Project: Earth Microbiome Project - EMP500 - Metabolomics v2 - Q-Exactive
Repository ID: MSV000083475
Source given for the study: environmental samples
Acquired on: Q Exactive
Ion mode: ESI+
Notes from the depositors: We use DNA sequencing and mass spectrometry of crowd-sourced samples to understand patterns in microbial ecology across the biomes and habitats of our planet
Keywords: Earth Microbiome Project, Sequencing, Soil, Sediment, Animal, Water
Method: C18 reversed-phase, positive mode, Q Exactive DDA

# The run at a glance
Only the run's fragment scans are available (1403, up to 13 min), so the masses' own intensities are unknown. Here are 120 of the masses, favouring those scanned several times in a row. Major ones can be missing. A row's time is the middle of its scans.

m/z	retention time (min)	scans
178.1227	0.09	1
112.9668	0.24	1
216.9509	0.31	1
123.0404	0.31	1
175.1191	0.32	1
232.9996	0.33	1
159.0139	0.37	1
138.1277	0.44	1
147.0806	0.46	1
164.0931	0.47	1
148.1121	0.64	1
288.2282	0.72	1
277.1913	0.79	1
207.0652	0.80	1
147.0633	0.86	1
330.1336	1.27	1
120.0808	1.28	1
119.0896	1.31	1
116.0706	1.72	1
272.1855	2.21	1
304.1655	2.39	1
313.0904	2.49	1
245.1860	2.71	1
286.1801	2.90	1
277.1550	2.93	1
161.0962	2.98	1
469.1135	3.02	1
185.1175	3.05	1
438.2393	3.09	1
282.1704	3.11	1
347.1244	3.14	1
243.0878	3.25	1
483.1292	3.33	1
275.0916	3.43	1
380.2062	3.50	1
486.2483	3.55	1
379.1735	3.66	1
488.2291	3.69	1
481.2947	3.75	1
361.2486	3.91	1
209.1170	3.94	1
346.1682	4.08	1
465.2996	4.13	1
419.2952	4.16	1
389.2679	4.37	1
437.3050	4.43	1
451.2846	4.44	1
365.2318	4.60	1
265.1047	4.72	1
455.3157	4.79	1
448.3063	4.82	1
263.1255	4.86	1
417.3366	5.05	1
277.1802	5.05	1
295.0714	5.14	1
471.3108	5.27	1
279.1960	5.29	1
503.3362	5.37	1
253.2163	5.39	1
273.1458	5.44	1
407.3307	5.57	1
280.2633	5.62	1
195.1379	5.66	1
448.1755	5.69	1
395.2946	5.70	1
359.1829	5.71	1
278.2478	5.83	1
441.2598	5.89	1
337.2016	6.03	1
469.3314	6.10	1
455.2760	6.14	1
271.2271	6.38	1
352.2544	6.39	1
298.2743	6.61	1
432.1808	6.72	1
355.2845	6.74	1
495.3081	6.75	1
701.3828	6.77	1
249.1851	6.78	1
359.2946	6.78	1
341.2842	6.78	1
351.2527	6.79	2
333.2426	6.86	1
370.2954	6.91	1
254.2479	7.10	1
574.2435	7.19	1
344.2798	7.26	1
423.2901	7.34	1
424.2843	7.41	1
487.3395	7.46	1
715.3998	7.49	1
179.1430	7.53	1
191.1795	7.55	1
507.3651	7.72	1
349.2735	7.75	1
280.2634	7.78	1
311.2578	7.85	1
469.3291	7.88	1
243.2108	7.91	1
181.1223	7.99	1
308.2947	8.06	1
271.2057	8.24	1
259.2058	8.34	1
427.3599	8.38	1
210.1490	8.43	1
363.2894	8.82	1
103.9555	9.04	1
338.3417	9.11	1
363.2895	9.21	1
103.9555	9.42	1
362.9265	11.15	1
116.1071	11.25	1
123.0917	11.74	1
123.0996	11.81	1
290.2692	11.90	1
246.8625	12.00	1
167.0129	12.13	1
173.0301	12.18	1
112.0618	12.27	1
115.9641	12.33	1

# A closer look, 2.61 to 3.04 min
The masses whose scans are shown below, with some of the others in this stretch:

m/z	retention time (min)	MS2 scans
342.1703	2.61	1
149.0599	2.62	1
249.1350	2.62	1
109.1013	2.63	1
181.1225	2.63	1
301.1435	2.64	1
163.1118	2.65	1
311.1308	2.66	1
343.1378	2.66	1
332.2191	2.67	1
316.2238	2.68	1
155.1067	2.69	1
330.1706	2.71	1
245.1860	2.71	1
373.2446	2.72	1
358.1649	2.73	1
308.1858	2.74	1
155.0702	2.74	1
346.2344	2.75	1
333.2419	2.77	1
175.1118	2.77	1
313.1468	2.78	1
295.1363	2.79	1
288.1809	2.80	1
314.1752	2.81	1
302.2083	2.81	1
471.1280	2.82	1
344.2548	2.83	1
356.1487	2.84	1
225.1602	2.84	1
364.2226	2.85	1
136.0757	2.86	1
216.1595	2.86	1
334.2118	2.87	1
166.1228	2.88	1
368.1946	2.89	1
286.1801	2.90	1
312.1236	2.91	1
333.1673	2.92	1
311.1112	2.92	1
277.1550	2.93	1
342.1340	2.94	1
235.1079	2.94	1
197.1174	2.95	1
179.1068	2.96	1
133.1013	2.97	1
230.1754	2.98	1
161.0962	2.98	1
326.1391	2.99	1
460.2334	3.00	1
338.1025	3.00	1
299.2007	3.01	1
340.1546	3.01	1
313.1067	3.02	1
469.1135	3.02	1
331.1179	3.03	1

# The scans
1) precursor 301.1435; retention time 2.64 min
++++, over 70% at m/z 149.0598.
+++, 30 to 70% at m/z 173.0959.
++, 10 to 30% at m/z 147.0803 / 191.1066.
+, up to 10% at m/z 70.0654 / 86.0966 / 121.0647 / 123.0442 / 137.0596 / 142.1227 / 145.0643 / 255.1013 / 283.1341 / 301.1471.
Composition C18H21O4+; not identified further.
Assigned peaks: 121.0647 = C8H9O+; 123.0442 = C7H7O2+; 137.0596 = C8H9O2+; 145.0643 = C10H9O+; 147.0803 = C10H11O+; 149.0598 = C9H9O2+; 173.0959 = C12H13O+; 191.1066 = C12H15O2+; 255.1013 = C16H15O3+; 301.1471 = C18H21O4+ precursor

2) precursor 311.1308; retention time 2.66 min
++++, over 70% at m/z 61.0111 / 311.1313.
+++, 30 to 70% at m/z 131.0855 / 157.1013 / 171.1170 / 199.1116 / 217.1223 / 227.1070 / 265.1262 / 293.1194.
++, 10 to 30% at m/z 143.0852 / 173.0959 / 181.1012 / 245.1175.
Tentative composition C16H23O4S+.
Assigned peaks: 61.0111 = C2H5S+; 143.0852 = C11H11+; 157.1013 = C12H13+; 171.1170 = C13H15+; 173.0959 = C12H13O+; 181.1012 = C14H13+; 199.1116 = C14H15O+; 217.1223 = C14H17O2+; 227.1070 = C15H15O2+; 245.1175 = C15H17O3+; 265.1262 = C15H21O2S+; 311.1313 = C16H23O4S+ precursor

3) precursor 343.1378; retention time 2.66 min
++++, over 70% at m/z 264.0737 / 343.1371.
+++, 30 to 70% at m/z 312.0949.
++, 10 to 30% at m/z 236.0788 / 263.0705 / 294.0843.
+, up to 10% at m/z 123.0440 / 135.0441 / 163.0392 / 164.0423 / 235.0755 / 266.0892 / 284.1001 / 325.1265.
Tentative formulas, best first: C15H20N4NaO4+ 0.08. Precursor loses H2O to 325.1265, CH5N to 312.0949. Fragments with one fitting formula: 123.0440 C7H7O2+.

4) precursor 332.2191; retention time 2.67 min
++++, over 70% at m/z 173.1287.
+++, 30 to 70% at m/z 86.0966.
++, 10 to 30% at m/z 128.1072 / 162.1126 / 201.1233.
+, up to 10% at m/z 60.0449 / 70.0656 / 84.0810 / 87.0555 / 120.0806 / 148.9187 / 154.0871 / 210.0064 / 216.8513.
Likely formula C15H29N3O5 ([M+H]+, ion C15H30N3O5+). Likely class: Carboxylic acids and derivatives.
Ranked candidates for C15H29N3O5 [M+H]+: Ser-Ile-Ile, CCC(C)C(NC(=O)C(NC(=O)C(N)CO)C(C)CC)C(=O)O 16%; Ser-Ile-Leu, CCC(C)C(NC(=O)C(N)CO)C(=O)NC(CC(C)C)C(=O)O 10%; Ser-Leu-Leu, CC(C)CC(NC(=O)C(CC(C)C)NC(=O)C(N)CO)C(=O)O 4%; Ser-Leu-Ile, CCC(C)C(NC(=O)C(CC(C)C)NC(=O)C(N)CO)C(=O)O 4%; something else 66%
Assigned peaks: 60.0449 = C2H6NO+; 86.0966 = C5H12N+; 87.0555 = C3H7N2O+; 120.0806 = C8H10N+; 128.1072 = C7H14NO+; 162.1126 = C7H16NO3+; 173.1287 = C8H17N2O2+; 201.1233 = C9H17N2O3+

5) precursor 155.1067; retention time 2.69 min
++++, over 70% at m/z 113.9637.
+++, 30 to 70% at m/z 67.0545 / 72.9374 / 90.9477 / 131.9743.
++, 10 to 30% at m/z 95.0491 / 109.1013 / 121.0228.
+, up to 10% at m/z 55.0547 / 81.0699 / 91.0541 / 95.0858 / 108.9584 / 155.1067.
Likely formula C9H14O2 ([M+H]+, ion C9H15O2+). Some main peaks are unassigned, so the spectrum may be mixed.

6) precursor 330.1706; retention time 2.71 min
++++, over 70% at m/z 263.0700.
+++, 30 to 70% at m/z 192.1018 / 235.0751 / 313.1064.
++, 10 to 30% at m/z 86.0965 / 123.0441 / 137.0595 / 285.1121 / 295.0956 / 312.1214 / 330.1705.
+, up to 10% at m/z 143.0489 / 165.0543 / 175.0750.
Tentative composition C19H24NO4+.

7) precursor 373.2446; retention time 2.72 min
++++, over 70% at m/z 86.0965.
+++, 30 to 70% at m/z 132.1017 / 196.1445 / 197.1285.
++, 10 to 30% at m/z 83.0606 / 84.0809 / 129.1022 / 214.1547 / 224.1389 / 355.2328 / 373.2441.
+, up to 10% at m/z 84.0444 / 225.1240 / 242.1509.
Tentatively Gln-Leu-Ile, CCC(C)C(NC(=O)C(CC(C)C)NC(=O)C(N)CCC(N)=O)C(=O)O or a related isomer (C17H32N4O5, [M+H]+). Likely class: Carboxylic acids and derivatives.
Assigned peaks: 83.0606 = C4H7N2+; 84.0444 = C4H6NO+; 84.0809 = C5H10N+; 86.0965 = C5H12N+; 129.1022 = C6H13N2O+; 132.1017 = C6H14NO2+; 196.1445 = C10H18N3O+; 197.1285 = C10H17N2O2+; 214.1547 = C10H20N3O2+; 224.1389 = C11H18N3O2+; 225.1240 = C11H17N2O3+; 373.2441 = C17H33N4O5+ precursor

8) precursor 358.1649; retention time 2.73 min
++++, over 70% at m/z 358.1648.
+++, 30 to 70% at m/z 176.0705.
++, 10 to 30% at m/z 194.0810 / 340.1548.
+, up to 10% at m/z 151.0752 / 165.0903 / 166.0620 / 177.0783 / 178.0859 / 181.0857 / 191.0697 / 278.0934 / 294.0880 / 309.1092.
Composition C20H24NO5+; not identified further.
Assigned peaks: 151.0752 = C9H11O2+; 165.0903 = C10H13O2+; 176.0705 = C10H10NO2+; 177.0783 = C10H11NO2+•; 178.0859 = C10H12NO2+; 181.0857 = C10H13O3+; 191.0697 = C11H11O3+; 194.0810 = C10H12NO3+; 278.0934 = C18H14O3+•; 340.1548 = C20H22NO4+; 358.1648 = C20H24NO5+ precursor

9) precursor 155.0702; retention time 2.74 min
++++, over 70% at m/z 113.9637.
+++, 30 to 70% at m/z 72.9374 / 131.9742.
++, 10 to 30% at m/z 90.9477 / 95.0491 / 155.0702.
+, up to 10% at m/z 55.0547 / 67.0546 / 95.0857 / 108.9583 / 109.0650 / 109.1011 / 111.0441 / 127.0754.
Composition C8H11O3+; not identified further. Some main peaks are unassigned, so the spectrum may be mixed.

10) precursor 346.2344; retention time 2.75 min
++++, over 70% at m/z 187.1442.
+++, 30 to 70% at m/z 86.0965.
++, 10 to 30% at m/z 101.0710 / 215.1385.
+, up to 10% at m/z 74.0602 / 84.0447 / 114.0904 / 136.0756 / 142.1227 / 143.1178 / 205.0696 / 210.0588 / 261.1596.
Tentatively Thr-Ile-Leu, CCC(C)C(NC(=O)C(N)C(C)O)C(=O)NC(CC(C)C)C(=O)O or a related isomer (C16H31N3O5, [M+H]+). Likely class: Polypeptides.
Ranked candidates for C16H31N3O5 [M+H]+: Thr-Ile-Leu, CCC(C)C(NC(=O)C(N)C(C)O)C(=O)NC(CC(C)C)C(=O)O 9%; Thr-Ile-Ile, CCC(C)C(NC(=O)C(NC(=O)C(N)C(C)O)C(C)CC)C(=O)O 5%; Thr-Leu-Leu, CC(C)CC(NC(=O)C(CC(C)C)NC(=O)C(N)C(C)O)C(=O)O 5%; Thr-Leu-Ile, CCC(C)C(NC(=O)C(CC(C)C)NC(=O)C(N)C(C)O)C(=O)O 4%; something else 77%
Assigned peaks: 74.0602 = C3H8NO+; 86.0965 = C5H12N+; 101.0710 = C4H9N2O+; 136.0756 = C8H10NO+; 142.1227 = C8H16NO+; 143.1178 = C7H15N2O+; 187.1442 = C9H19N2O2+; 215.1385 = C10H19N2O3+; 261.1596 = C15H21N2O2+

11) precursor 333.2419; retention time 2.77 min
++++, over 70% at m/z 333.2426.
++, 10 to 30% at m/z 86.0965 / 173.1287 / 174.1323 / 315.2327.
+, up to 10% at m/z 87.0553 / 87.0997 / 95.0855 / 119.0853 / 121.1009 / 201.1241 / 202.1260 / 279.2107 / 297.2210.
Precursor loses 2 H2O to 297.2210, 3 H2O to 279.2107. Fragments with one fitting formula: 119.0853 C9H11+, 95.0855 C7H11+, 87.0553 C3H7N2O+, 86.0965 C5H12N+. Possible markers: 86.0965 (leucine or isoleucine immonium).

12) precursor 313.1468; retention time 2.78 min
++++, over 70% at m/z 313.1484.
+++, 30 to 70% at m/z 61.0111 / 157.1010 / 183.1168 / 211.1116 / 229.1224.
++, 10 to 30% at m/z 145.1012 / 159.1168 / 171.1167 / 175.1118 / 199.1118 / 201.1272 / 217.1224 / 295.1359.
Tentative composition C16H25O4S+.
Assigned peaks: 61.0111 = C2H5S+; 157.1010 = C12H13+; 159.1168 = C12H15+; 171.1167 = C13H15+; 175.1118 = C12H15O+; 183.1168 = C14H15+; 199.1118 = C14H15O+; 201.1272 = C14H17O+; 211.1116 = C15H15O+; 217.1224 = C14H17O2+; 229.1224 = C15H17O2+; 295.1359 = C16H23O3S+; 313.1484 = C16H25O4S+ precursor

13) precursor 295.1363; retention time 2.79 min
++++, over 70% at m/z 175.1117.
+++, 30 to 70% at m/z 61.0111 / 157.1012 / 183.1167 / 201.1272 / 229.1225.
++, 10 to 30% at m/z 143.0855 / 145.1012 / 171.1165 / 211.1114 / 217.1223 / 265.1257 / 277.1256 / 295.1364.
Composition C16H23O3S+; not identified further.
Assigned peaks: 61.0111 = C2H5S+; 143.0855 = C11H11+; 157.1012 = C12H13+; 171.1165 = C13H15+; 175.1117 = C12H15O+; 183.1167 = C14H15+; 201.1272 = C14H17O+; 211.1114 = C15H15O+; 217.1223 = C14H17O2+; 229.1225 = C15H17O2+; 265.1257 = C15H21O2S+; 277.1256 = C16H21O2S+; 295.1364 = C16H23O3S+ precursor

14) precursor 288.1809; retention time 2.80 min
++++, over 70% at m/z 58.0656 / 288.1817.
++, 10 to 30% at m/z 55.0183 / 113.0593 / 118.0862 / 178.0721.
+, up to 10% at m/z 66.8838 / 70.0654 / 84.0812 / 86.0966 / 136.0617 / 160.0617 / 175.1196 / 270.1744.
Tentative composition C14H26NO5+.
Assigned peaks: 55.0183 = C3H3O+; 58.0656 = C3H8N+; 70.0654 = C4H8N+; 84.0812 = C5H10N+; 86.0966 = C5H12N+; 113.0593 = C6H9O2+; 118.0862 = C5H12NO2+; 178.0721 = C6H12NO5+; 288.1817 = C14H26NO5+ precursor

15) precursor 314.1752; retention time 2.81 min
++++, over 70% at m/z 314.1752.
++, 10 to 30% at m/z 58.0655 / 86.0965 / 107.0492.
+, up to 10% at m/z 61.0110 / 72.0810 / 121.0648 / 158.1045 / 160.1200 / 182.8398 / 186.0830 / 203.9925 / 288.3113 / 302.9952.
Tentative composition C19H24NO3+.

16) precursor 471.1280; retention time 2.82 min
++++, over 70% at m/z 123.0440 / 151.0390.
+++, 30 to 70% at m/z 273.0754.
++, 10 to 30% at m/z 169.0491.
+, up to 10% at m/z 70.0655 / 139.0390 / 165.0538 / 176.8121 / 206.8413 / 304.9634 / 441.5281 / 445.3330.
Tentative composition C24H23O10+.
Assigned peaks: 123.0440 = C7H7O2+; 139.0390 = C7H7O3+; 151.0390 = C8H7O3+; 165.0538 = C9H9O3+; 169.0491 = C8H9O4+; 273.0754 = C15H13O5+

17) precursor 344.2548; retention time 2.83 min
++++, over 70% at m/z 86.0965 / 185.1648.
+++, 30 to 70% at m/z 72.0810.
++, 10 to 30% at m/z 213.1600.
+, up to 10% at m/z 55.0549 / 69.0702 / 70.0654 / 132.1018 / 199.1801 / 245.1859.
Likely formula C17H33N3O4 ([M+H]+, ion C17H34N3O4+). Likely class: Polypeptides.
Ranked candidates for C17H33N3O4 [M+H]+: Val-Ile-Ile, CCC(C)C(NC(=O)C(NC(=O)C(N)C(C)C)C(C)CC)C(=O)O 6%; Val-Ile-Leu, CCC(C)C(NC(=O)C(N)C(C)C)C(=O)NC(CC(C)C)C(=O)O 4%; Val-Leu-Ile, CCC(C)C(NC(=O)C(CC(C)C)NC(=O)C(N)C(C)C)C(=O)O 3%; something else 87%
Assigned peaks: 72.0810 = C4H10N+; 86.0965 = C5H12N+; 185.1648 = C10H21N2O+; 199.1801 = C11H23N2O+; 213.1600 = C11H21N2O2+; 245.1859 = C12H25N2O3+

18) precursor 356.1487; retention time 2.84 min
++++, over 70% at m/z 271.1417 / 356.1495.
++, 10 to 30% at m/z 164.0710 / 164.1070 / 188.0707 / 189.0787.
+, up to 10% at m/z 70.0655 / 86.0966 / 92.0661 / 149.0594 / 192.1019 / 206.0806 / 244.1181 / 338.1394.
Fragments with one fitting formula: 164.1070 C10H14NO+, 86.0966 C5H12N+.

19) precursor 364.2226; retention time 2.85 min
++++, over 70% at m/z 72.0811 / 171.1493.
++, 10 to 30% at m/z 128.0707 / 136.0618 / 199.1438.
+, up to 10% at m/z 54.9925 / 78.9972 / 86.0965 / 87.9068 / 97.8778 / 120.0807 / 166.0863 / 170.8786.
Likely Val-Val-Phe, CC(C)C(N)C(=O)NC(C(=O)NC(Cc1ccccc1)C(=O)O)C(C)C or a close isomer (C19H29N3O4, [M+H]+). Likely class: Polypeptides.
Assigned peaks: 72.0811 = C4H10N+; 86.0965 = C5H12N+; 120.0807 = C8H10N+; 128.0707 = C6H10NO2+; 166.0863 = C9H12NO2+; 171.1493 = C9H19N2O+; 199.1438 = C10H19N2O2+

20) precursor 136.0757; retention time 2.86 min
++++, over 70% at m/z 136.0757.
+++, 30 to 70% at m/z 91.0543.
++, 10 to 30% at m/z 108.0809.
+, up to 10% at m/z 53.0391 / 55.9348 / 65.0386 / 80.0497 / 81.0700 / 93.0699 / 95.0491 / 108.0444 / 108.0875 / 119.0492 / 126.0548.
Composition C8H10NO+; not identified further.
Assigned peaks: 53.0391 = C4H5+; 65.0386 = C5H5+; 80.0497 = C5H6N+; 81.0700 = C6H9+; 91.0543 = C7H7+; 93.0699 = C7H9+; 95.0491 = C6H7O+; 108.0444 = C6H6NO+; 108.0809 = C7H10N+; 119.0492 = C8H7O+; 136.0757 = C8H10NO+ precursor

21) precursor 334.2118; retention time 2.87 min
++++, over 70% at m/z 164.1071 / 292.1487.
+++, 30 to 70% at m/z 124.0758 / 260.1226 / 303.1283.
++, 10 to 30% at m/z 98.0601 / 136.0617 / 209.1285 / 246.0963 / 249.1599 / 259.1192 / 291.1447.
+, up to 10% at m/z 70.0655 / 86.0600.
Tentative composition C18H28N3O3+. A better scan would help confirm this.

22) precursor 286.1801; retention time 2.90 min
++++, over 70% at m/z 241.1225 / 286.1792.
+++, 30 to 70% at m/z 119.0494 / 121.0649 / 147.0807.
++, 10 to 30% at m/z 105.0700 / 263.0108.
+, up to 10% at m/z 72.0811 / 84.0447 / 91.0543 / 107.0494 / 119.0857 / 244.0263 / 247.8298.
Composition C18H24NO2+; not identified further.
Assigned peaks: 72.0811 = C4H10N+; 84.0447 = C4H6NO+; 91.0543 = C7H7+; 105.0700 = C8H9+; 107.0494 = C7H7O+; 119.0494 = C8H7O+; 119.0857 = C9H11+; 121.0649 = C8H9O+; 147.0807 = C10H11O+; 241.1225 = C16H17O2+; 286.1792 = C18H24NO2+ precursor

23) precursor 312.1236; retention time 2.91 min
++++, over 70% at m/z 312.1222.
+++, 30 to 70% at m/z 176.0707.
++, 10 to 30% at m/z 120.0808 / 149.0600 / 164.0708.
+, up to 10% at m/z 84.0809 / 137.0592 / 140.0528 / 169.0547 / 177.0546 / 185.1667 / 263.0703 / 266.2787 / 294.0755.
Tentative composition C18H18NO4+. A better scan would help confirm this.
Assigned peaks: 84.0809 = C5H10N+; 120.0808 = C8H10N+; 137.0592 = C8H9O2+; 149.0600 = C9H9O2+; 164.0708 = C9H10NO2+; 176.0707 = C10H10NO2+; 177.0546 = C10H9O3+; 263.0703 = C17H11O3+; 312.1222 = C18H18NO4+ precursor

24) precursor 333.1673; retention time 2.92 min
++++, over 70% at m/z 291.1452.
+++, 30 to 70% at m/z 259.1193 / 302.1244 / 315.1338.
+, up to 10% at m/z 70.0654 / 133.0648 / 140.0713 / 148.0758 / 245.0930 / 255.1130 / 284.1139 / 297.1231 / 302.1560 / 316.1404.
Tentative formulas, best first: C15H29N2O2S2+ 0.10. Precursor loses CH5N to 302.1244. Fragments with one fitting formula: 70.0654 C4H8N+.

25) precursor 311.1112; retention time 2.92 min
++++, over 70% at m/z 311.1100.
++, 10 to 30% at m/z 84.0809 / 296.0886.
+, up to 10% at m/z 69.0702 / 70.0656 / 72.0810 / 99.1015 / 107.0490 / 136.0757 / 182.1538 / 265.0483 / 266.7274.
Fragments with one fitting formula: 136.0757 C8H10NO+, 107.0490 C7H7O+, 84.0809 C5H10N+, 72.0810 C4H10N+, 70.0656 C4H8N+, 69.0702 C5H9+. Possible markers: 84.0809 (lysine or pipecolate immonium), 70.0656 (proline immonium).

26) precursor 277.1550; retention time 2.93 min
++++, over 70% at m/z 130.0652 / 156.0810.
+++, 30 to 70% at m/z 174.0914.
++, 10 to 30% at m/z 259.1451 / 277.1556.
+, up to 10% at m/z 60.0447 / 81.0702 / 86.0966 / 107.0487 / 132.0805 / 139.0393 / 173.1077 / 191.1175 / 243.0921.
Tentative composition C15H21N2O3+. Likely class: Indoles and derivatives.
Assigned peaks: 60.0447 = C2H6NO+; 130.0652 = C9H8N+; 132.0805 = C9H10N+; 156.0810 = C11H10N+; 174.0914 = C11H12NO+; 191.1175 = C11H15N2O+; 259.1451 = C15H19N2O2+; 277.1556 = C15H21N2O3+ precursor

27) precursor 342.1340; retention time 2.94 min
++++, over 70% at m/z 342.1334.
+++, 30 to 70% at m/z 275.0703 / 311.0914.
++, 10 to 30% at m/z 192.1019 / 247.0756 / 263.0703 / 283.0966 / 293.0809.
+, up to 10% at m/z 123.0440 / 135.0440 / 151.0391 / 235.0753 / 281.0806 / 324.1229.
Likely formula C19H19NO5 ([M+H]+, ion C19H20NO5+).
Ranked candidates for C19H19NO5 [M+H]+: CN1Cc2c(ccc(O)c2O)C2C(O)Cc3cc4c(cc3C21)OCO4 (in silico) 8%; CN1Cc2c(ccc3c2OCO3)C2C(O)Cc3cc(O)c(O)cc3C21 (in silico) 3%; something else 89%
Assigned peaks: 123.0440 = C7H7O2+; 135.0440 = C8H7O2+; 151.0391 = C8H7O3+; 192.1019 = C11H14NO2+; 235.0753 = C16H11O2+; 247.0756 = C17H11O2+; 263.0703 = C17H11O3+; 275.0703 = C18H11O3+; 281.0806 = C17H13O4+; 283.0966 = C17H15O4+; 293.0809 = C18H13O4+; 311.0914 = C18H15O5+; 324.1229 = C19H18NO4+; 342.1334 = C19H20NO5+ precursor

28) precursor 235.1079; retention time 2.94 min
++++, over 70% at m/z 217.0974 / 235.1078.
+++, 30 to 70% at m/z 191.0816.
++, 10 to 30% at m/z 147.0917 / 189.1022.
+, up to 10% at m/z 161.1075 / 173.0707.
Tentatively 4-(2-hydroxyethyl)-6,7-dimethyl-1H-quinoxaline-2,3-dione, Cc1cc2[nH]c(=O)c(=O)n(CCO)c2cc1C (C12H14N2O3, [M+H]+).
Ranked candidates for C12H14N2O3 [M+H]+: 4-(2-hydroxyethyl)-6,7-dimethyl-1H-quinoxaline-2,3-dione, Cc1cc2[nH]c(=O)c(=O)n(CCO)c2cc1C 59%; something else 41%
Assigned peaks: 147.0917 = C9H11N2+; 161.1075 = C10H13N2+; 173.0707 = C10H9N2O+; 189.1022 = C11H13N2O+; 191.0816 = C10H11N2O2+; 217.0974 = C12H13N2O2+; 235.1078 = C12H15N2O3+ precursor

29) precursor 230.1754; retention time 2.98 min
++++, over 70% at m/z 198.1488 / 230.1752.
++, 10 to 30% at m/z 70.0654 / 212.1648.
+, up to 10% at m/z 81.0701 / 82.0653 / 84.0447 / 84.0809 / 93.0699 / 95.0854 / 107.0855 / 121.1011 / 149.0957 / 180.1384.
Likely formula C12H23NO3 ([M+H]+, ion C12H24NO3+).
Assigned peaks: 70.0654 = C4H8N+; 81.0701 = C6H9+; 82.0653 = C5H8N+; 84.0447 = C4H6NO+; 84.0809 = C5H10N+; 180.1384 = C11H18NO+; 198.1488 = C11H20NO2+; 212.1648 = C12H22NO2+; 230.1752 = C12H24NO3+ precursor

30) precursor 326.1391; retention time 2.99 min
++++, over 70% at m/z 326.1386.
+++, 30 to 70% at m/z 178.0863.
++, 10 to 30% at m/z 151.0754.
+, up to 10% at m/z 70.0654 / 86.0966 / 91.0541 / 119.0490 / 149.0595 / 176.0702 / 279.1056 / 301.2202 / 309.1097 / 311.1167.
Composition C19H20NO4+; not identified further. Likely class: Protoberberine alkaloids and derivatives.
Assigned peaks: 91.0541 = C7H7+; 119.0490 = C8H7O+; 149.0595 = C9H9O2+; 151.0754 = C9H11O2+; 176.0702 = C10H10NO2+; 178.0863 = C10H12NO2+; 326.1386 = C19H20NO4+ precursor

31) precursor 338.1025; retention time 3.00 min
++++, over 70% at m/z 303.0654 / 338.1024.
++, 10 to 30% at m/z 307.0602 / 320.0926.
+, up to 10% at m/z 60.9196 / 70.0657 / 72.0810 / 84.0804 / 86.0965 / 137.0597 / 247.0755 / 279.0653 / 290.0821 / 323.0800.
Composition C19H16NO5+; not identified further.
Ranked candidates for C19H15NO5 [M+H]+: OC1Cc2cc3c(cc2C2=NCc4c(ccc5c4OCO5)C21)OCO3 (in silico) 13%; something else 87%
Assigned peaks: 137.0597 = C8H9O2+; 303.0654 = C19H11O4+; 307.0602 = C18H11O5+; 320.0926 = C19H14NO4+; 338.1024 = C19H16NO5+ precursor

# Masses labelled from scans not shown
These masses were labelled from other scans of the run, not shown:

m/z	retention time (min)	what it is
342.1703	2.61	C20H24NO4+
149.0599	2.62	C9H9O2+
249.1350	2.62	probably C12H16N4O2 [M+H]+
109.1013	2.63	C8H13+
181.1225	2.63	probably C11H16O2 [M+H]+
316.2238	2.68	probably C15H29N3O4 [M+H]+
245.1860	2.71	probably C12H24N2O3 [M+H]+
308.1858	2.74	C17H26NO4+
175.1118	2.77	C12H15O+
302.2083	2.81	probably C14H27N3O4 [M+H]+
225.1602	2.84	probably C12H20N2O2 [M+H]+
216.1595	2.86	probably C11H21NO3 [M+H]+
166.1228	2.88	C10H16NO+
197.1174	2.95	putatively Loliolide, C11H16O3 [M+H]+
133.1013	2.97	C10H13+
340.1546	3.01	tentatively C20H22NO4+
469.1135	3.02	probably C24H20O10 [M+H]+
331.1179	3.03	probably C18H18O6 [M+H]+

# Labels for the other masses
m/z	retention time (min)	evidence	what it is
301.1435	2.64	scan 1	C18H21O4+
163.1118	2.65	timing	probably [M+H-H2O]+ of the molecule that gives 181.1225 (C11H16O2)
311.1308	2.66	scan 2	tentatively C16H23O4S+
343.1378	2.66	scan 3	no label
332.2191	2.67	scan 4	probably C15H29N3O5 [M+H]+
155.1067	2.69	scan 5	probably C9H14O2 [M+H]+ (the spectrum may be mixed)
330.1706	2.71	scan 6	tentatively C19H24NO4+
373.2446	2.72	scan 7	tentatively Gln-Leu-Ile or an isomer, C17H32N4O5 [M+H]+
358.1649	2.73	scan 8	C20H24NO5+
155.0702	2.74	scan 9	probably C8H11O3+ (the spectrum may be mixed)
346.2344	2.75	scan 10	tentatively Thr-Ile-Leu or an isomer, C16H31N3O5 [M+H]+
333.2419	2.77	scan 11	no label
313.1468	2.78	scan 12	tentatively C16H25O4S+
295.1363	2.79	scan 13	C16H23O3S+
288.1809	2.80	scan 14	tentatively C14H26NO5+
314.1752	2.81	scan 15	tentatively C19H24NO3+
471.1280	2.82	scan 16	tentatively C24H23O10+
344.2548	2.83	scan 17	probably C17H33N3O4 [M+H]+
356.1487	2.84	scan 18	no label
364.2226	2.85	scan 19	likely Val-Val-Phe or an isomer, C19H29N3O4 [M+H]+
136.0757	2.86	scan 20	C8H10NO+
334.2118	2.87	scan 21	tentatively C18H28N3O3+
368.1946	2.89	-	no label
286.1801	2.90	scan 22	C18H24NO2+
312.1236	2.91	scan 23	tentatively C18H18NO4+
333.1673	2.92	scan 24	no label
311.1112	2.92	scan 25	no label
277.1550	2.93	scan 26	tentatively C15H21N2O3+
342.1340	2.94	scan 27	probably C19H19NO5 [M+H]+
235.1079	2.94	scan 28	tentatively 4-(2-hydroxyethyl)-6,7-dimethyl-1H-quinoxaline-2,3-dione, C12H14N2O3 [M+H]+
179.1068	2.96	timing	probably [M+H-H2O]+ of the molecule that gives 197.1174 (putatively Loliolide)
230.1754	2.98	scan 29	probably C12H23NO3 [M+H]+
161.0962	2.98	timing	probably [M+H-2H2O]+ of the molecule that gives 197.1174 (putatively Loliolide)
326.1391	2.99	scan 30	C19H20NO4+
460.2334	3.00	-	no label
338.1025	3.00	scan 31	C19H16NO5+
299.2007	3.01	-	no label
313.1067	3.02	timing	probably [M+H-H2O]+ of the molecule that gives 331.1179 (C18H18O6)

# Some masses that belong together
- At 2.63 min, 2 masses probably come from one molecule, C11H16O2: 181.1225 [M+H]+ and 163.1118 [M+H-H2O]+.
- At 2.95 min, 3 masses probably come from one molecule, putatively Loliolide (C11H16O3): 197.1174 [M+H]+, 179.1068 [M+H-H2O]+ and 161.0962 [M+H-2H2O]+.
- At 3.03 min, 2 masses probably come from one molecule, C18H18O6: 331.1179 [M+H]+ and 313.1067 [M+H-H2O]+.